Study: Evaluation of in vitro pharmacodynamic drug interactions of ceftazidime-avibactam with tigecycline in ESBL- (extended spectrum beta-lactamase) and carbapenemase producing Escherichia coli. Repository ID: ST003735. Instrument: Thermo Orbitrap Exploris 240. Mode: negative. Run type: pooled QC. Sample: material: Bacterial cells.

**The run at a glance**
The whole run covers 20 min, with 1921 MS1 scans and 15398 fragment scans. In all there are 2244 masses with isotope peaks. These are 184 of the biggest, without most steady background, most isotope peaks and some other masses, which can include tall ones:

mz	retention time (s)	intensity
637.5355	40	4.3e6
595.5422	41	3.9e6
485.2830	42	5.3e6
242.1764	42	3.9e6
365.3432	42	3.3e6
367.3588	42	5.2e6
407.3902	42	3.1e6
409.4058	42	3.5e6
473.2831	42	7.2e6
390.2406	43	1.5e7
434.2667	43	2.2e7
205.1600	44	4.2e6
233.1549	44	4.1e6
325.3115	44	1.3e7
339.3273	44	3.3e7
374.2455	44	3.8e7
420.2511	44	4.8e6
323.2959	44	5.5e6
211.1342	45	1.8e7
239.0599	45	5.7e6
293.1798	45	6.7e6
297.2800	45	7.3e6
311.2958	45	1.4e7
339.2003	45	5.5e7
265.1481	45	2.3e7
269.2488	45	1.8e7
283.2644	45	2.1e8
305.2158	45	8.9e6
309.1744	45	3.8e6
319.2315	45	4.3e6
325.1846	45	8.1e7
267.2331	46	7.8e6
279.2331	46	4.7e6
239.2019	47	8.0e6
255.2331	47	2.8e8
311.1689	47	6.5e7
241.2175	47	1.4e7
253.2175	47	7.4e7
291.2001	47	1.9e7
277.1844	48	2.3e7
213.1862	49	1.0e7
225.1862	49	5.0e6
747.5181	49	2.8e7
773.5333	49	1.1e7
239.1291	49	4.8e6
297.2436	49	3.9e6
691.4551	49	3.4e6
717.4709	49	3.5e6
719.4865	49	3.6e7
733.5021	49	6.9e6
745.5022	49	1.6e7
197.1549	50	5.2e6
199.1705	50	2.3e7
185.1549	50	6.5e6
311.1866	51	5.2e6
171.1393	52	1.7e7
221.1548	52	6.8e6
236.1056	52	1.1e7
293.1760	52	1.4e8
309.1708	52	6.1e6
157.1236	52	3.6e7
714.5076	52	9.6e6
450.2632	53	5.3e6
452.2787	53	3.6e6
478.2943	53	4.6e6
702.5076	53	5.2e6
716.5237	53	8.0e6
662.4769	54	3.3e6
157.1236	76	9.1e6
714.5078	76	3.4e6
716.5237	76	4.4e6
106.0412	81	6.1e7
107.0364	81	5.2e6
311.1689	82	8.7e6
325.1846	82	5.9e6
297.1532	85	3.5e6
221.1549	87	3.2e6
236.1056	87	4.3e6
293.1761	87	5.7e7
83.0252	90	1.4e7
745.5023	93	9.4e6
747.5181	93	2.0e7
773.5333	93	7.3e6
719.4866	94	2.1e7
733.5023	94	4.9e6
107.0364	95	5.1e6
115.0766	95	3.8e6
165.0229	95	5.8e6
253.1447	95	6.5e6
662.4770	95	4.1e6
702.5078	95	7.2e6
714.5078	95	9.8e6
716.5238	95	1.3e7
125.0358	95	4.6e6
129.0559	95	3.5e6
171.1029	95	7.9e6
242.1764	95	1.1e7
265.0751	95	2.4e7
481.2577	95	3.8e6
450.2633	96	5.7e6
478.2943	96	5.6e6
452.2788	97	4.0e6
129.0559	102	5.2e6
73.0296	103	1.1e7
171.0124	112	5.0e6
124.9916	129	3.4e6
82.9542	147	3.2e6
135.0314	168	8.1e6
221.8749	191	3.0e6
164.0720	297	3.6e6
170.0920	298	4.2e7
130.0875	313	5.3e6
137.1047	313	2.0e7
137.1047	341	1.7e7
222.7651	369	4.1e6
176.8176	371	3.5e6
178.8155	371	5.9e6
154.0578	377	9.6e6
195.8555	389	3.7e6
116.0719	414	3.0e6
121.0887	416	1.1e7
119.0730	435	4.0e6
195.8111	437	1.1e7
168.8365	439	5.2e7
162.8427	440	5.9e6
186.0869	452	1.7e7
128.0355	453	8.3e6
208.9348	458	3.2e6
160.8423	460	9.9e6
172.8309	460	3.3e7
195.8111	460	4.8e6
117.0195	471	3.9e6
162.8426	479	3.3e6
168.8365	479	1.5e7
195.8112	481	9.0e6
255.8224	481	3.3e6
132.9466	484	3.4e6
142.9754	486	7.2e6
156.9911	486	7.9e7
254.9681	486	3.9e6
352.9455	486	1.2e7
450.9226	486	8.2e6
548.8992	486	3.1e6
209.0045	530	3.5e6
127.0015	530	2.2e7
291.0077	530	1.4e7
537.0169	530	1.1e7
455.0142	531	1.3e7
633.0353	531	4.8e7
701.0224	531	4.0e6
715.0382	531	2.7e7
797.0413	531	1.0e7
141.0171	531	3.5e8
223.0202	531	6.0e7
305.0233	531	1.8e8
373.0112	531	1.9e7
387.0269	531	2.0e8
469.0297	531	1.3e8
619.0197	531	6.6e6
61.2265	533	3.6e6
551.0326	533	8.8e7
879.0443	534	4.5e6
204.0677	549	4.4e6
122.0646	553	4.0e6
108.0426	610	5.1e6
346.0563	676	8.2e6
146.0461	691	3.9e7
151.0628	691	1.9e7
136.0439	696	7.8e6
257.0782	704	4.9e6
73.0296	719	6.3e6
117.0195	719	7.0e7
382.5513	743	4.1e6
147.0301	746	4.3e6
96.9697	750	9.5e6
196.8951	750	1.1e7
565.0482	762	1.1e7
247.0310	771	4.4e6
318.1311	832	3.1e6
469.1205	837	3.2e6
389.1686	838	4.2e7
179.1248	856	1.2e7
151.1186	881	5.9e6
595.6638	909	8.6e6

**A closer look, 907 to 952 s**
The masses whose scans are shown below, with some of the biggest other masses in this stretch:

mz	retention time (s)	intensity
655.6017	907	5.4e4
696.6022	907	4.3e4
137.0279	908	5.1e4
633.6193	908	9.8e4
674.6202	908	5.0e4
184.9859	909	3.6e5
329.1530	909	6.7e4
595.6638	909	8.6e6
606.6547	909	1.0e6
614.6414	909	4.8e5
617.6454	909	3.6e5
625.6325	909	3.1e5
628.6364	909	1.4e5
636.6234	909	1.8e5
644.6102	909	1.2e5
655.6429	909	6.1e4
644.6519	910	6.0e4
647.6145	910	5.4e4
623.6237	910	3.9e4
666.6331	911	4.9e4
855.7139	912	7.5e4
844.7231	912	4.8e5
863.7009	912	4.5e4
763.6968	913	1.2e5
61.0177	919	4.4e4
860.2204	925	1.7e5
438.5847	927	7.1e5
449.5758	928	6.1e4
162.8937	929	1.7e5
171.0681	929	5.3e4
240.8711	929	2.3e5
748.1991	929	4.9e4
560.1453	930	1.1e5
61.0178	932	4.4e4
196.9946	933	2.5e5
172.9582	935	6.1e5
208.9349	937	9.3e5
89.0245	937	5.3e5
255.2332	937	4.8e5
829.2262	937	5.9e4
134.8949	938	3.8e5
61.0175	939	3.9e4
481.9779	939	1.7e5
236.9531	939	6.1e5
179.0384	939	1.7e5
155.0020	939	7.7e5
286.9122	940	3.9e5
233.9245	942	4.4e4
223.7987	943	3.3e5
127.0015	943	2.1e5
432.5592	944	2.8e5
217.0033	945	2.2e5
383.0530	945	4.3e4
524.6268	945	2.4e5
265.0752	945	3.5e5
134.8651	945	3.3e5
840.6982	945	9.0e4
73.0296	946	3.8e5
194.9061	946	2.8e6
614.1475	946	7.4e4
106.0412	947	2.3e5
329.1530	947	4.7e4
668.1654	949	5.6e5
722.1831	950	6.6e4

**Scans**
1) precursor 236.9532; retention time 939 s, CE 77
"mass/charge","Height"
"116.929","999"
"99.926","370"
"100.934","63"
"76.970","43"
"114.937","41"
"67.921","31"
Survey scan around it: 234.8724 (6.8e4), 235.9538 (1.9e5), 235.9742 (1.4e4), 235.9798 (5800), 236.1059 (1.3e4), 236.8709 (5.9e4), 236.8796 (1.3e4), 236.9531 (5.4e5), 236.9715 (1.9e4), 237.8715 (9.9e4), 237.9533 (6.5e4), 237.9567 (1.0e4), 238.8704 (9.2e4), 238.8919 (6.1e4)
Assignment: Reads as inorganic or metal-containing ion. A better scan would help confirm this. (p = 0.78)

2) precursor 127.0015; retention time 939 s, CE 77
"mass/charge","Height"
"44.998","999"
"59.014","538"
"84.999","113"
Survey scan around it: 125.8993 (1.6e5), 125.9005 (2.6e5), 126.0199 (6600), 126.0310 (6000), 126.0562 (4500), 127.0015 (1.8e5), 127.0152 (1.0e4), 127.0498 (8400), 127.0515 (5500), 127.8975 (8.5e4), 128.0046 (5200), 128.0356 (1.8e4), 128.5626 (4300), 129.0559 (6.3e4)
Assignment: Likely salt cluster ion: C3H4O4Na-. (p = 0.96)

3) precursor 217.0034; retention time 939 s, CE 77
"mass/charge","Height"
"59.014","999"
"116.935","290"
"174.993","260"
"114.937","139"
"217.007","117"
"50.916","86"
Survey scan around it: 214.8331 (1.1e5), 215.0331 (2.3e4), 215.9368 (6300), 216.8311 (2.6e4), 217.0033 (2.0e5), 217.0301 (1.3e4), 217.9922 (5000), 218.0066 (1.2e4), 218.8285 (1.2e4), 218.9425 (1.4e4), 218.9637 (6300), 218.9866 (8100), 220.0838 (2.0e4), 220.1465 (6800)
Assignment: Ranked ion formulas (unconfirmed): C4H11O6P2-, score 0.19. Precursor loses C2H2O to 174.993.

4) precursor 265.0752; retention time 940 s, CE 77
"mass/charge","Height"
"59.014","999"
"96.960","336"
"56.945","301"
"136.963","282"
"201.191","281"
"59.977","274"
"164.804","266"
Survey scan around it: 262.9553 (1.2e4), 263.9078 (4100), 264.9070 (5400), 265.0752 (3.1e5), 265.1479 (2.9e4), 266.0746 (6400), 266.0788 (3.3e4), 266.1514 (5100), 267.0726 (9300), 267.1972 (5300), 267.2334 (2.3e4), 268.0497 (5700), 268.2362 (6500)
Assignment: Ion formula probably C10H17O6S-. Some main peaks are unassigned, so the spectrum may be mixed.

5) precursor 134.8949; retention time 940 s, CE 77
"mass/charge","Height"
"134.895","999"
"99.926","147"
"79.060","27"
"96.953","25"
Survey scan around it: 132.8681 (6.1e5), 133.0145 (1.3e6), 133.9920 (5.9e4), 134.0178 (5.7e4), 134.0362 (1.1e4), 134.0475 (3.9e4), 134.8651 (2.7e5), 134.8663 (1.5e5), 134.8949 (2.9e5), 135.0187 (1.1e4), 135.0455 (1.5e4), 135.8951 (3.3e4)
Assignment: Reads as inorganic or metal-containing ion. A better scan would help confirm this. (p = 0.78) The spectrum may be mixed.

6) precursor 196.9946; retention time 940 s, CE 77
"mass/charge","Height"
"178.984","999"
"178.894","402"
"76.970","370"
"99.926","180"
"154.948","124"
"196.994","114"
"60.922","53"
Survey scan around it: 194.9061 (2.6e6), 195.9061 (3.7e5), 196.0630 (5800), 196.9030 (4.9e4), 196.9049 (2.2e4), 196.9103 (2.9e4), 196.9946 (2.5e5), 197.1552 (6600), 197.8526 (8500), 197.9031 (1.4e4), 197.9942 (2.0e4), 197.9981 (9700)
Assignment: Reads as inorganic or metal-containing ion. (p = 0.80)

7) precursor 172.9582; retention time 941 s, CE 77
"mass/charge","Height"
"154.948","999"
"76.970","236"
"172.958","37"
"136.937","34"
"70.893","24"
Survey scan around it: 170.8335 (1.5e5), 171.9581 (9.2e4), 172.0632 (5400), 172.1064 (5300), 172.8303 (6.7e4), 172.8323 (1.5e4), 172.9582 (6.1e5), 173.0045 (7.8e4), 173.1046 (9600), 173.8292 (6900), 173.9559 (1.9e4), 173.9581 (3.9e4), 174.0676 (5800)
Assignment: Ion formula probably C2H5O5S2-. A better scan would help confirm this. (p = 0.70).
Fragment ions:
  m/z 172.958 C2H5O5S2- precursor
  m/z 154.948 C2H3O4S2- (loss of H2O)
  m/z 76.970 CHO2S- (loss of CH4O3S)

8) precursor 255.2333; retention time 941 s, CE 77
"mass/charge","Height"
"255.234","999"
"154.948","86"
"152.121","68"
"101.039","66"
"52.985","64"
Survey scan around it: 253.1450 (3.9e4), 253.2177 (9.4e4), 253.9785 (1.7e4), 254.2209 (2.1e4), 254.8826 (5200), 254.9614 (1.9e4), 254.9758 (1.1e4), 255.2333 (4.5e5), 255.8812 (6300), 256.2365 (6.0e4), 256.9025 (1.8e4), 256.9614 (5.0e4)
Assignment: The ion is C16H31O2-.

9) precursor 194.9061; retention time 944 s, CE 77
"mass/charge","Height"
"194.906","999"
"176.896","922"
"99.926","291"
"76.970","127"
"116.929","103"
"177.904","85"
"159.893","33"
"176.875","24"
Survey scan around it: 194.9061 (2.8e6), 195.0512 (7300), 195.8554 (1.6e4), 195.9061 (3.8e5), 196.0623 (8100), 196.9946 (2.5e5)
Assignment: Reads as inorganic or metal-containing ion. (p = 0.80)

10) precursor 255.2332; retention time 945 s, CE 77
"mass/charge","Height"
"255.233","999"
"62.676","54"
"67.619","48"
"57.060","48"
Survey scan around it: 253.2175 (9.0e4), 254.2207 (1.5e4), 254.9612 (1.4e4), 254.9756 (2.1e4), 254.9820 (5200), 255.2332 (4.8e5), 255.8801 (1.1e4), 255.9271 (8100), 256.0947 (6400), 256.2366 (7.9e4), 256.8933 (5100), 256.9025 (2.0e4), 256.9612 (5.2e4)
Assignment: The ion is C16H31O2-. A better scan would help confirm this.

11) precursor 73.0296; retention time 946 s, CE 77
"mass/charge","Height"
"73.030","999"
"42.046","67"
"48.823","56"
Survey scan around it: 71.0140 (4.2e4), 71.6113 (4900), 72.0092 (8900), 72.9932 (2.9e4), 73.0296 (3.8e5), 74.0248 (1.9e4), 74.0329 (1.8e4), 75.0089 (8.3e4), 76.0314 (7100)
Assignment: The ion is C3H5O2-. A better scan would help confirm this.

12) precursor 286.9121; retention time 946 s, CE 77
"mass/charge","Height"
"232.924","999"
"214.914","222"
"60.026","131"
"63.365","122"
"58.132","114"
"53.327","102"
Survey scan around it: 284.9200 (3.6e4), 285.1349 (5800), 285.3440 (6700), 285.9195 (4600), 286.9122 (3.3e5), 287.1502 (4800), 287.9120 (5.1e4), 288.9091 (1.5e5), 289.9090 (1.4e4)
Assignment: Reads as inorganic or metal-containing ion. A better scan would help confirm this. (p = 0.78)

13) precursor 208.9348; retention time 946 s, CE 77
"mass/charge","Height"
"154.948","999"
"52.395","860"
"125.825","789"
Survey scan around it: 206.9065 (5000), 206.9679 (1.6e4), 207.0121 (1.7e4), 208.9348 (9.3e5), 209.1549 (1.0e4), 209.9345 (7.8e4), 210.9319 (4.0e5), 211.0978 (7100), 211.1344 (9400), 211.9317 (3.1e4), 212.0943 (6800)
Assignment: Ion formula probably C5H3Cl2N2OS-. A better scan would help confirm this. Some main peaks are unassigned, so the spectrum may be mixed.

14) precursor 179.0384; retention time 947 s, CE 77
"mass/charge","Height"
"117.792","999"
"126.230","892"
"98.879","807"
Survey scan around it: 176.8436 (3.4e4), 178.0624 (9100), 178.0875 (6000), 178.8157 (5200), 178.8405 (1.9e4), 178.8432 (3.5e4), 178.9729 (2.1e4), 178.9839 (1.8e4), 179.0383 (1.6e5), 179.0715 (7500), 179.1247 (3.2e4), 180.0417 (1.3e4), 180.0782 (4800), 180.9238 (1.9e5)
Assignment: Reads as inorganic or metal-containing ion. A better scan would help confirm this. (p = 0.78)

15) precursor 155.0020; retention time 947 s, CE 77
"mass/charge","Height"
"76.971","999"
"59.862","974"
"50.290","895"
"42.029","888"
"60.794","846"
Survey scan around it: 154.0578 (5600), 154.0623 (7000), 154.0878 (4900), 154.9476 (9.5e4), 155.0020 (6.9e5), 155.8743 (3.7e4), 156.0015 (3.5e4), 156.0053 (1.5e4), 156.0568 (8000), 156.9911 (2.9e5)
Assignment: Ion formula probably C3H7O5S-. A better scan would help confirm this.

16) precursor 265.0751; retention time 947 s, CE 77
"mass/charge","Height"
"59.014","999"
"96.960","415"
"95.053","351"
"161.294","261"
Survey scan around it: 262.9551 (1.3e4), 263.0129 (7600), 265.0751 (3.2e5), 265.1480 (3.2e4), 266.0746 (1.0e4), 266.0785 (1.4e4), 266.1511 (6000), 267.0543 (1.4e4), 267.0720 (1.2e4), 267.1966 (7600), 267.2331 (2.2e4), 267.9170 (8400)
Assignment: Ion formula probably C10H17O6S-. (p = 0.81).
Fragment ions:
  m/z 96.960 HO4S-
  m/z 59.014 C2H3O2-

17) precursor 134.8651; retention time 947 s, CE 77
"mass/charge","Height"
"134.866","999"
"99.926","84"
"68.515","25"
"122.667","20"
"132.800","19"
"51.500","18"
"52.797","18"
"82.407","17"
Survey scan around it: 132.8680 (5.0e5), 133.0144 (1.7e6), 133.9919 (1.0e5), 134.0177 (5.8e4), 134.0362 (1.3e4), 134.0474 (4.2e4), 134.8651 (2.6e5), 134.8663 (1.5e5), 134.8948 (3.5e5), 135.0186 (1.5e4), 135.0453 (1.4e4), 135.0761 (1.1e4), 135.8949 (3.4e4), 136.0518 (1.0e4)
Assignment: Reads as inorganic or metal-containing ion. A better scan would help confirm this. (p = 0.71) The spectrum may be mixed.

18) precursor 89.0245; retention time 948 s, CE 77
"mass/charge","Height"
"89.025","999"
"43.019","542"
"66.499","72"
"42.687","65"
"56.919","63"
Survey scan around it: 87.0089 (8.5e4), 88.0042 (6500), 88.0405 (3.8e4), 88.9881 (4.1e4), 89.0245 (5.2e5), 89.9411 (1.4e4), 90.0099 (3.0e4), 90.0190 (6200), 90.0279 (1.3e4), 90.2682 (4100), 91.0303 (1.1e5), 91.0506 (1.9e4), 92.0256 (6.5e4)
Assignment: The ion is C3H5O3-. A better scan would help confirm this. (p = 0.98).
Fragment ions:
  m/z 89.025 C3H5O3- precursor
  m/z 43.019 C2H3O- (loss of CH2O2)

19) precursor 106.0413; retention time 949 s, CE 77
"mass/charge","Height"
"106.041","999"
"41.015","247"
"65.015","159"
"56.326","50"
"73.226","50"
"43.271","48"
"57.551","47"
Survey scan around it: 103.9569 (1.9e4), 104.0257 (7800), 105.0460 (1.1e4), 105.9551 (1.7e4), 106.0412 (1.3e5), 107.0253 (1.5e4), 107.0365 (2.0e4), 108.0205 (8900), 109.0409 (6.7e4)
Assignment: C5H4N3-; most likely C5H5N3 as [M-H]-. No structure assigned. (p = 0.89).
Fragment ions:
  m/z 106.041 C5H4N3- precursor
  m/z 65.015 C3HN2- (loss of C2H3N)
Candidates for C5H5N3 [M-H]-, with the chance of each:
  5-ethynyl-1H-imidazol-2-amine, C#Cc1cnc(N)[nH]1 (0.10)
  CC(CC#N)=NC#N (in silico) (0.04)
  something else (0.86)

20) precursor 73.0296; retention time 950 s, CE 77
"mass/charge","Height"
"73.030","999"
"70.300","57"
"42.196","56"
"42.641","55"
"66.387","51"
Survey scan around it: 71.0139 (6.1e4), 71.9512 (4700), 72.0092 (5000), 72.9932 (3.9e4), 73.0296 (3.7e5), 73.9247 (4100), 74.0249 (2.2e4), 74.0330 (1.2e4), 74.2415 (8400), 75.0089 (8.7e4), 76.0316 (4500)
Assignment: The ion is C3H5O2-. A better scan would help confirm this.

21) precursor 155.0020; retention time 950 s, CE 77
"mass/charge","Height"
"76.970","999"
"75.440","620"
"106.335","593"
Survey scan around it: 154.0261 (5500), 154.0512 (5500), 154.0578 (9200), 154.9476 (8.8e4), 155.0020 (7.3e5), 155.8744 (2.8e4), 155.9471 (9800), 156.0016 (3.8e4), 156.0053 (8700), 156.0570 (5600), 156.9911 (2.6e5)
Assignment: Ion formula probably C3H7O5S-. A better scan would help confirm this.

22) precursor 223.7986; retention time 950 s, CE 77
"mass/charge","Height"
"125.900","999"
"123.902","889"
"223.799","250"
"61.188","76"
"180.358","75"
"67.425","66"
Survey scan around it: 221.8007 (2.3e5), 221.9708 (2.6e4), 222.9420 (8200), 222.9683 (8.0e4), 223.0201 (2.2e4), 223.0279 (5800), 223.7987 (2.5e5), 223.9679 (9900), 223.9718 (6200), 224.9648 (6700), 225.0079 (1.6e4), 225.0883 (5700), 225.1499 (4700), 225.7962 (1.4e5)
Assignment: Reads as inorganic or metal-containing ion. A better scan would help confirm this. (p = 0.78)

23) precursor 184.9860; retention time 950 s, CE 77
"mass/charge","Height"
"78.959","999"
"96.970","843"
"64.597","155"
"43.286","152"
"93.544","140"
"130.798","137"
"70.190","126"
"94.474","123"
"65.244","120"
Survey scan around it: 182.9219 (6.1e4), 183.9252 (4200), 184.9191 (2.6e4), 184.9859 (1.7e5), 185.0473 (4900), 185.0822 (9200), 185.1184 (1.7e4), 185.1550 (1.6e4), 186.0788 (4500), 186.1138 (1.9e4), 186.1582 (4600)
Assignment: [M-H]- of C3H7O7P; best candidate, uncertain: 3-phosphoglyceric acid, O=C(O)C(O)COP(=O)(O)O. (p = 0.59).
Fragment ions:
  m/z 96.970 H2O4P- (loss of C3H4O3)
  m/z 78.959 O3P-
Candidates for C3H7O7P [M-H]-, with the chance of each:
  3-phosphoglyceric acid, O=C(O)C(O)COP(=O)(O)O (0.59)
  2-phosphoglyceric acid, O=C(O)C(CO)OP(=O)(O)O (0.22)
  phosphono 2,3-dihydroxypropanoate, O=C(OP(=O)(O)O)C(O)CO (0.03)
  something else (0.16)

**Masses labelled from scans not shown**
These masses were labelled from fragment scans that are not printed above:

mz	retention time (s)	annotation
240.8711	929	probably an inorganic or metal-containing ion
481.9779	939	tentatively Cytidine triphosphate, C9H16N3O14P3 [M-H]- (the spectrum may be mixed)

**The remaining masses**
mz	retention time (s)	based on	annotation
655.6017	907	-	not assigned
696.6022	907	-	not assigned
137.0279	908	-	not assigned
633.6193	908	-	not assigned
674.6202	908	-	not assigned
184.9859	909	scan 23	tentatively 3-phosphoglyceric acid, C3H7O7P [M-H]-
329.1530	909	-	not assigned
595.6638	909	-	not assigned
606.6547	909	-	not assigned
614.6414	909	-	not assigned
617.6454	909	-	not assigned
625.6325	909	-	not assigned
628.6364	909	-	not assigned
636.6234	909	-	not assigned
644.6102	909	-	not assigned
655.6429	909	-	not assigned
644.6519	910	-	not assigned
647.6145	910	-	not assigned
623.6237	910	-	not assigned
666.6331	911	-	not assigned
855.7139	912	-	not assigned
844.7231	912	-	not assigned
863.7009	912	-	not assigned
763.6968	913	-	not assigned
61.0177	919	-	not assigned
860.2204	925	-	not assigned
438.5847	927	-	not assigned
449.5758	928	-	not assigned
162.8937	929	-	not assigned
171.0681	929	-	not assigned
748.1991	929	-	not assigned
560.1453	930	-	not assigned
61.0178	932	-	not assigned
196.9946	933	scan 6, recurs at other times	probably an inorganic or metal-containing ion (perhaps background, or a peak's tail)
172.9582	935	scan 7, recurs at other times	tentatively C2H5O5S2- (perhaps background, or a peak's tail)
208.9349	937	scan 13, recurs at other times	tentatively C5H3Cl2N2OS- (the spectrum may be mixed) (perhaps background, or a peak's tail)
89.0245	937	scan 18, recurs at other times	probably C3H5O3- (perhaps background, or a peak's tail)
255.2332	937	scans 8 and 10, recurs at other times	probably C16H31O2- (perhaps background, or a peak's tail)
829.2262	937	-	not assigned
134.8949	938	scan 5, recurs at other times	probably an inorganic or metal-containing ion (perhaps background, or a peak's tail)
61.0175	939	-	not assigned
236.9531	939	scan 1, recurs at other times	probably an inorganic or metal-containing ion (perhaps background, or a peak's tail)
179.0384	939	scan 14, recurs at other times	probably an inorganic or metal-containing ion (perhaps background, or a peak's tail)
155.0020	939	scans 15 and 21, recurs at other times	tentatively C3H7O5S- (perhaps background, or a peak's tail)
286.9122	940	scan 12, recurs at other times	probably an inorganic or metal-containing ion (perhaps background, or a peak's tail)
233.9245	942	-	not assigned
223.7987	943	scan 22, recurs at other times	probably an inorganic or metal-containing ion (perhaps background, or a peak's tail)
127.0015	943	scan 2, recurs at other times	probably a salt cluster ion (perhaps background, or a peak's tail)
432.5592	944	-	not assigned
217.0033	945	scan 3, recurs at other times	not assigned (perhaps background, or a peak's tail)
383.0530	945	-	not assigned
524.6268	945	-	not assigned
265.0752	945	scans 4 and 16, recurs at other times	tentatively C10H17O6S- (the spectrum may be mixed) (perhaps background, or a peak's tail)
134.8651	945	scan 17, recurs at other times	probably an inorganic or metal-containing ion (perhaps background, or a peak's tail)
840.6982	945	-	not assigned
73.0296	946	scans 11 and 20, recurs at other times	probably C3H5O2- (perhaps background, or a peak's tail)
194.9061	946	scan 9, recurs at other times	probably an inorganic or metal-containing ion (perhaps background, or a peak's tail)
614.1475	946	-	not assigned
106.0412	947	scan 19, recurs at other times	probably C5H5N3 [M-H]- (perhaps background, or a peak's tail)
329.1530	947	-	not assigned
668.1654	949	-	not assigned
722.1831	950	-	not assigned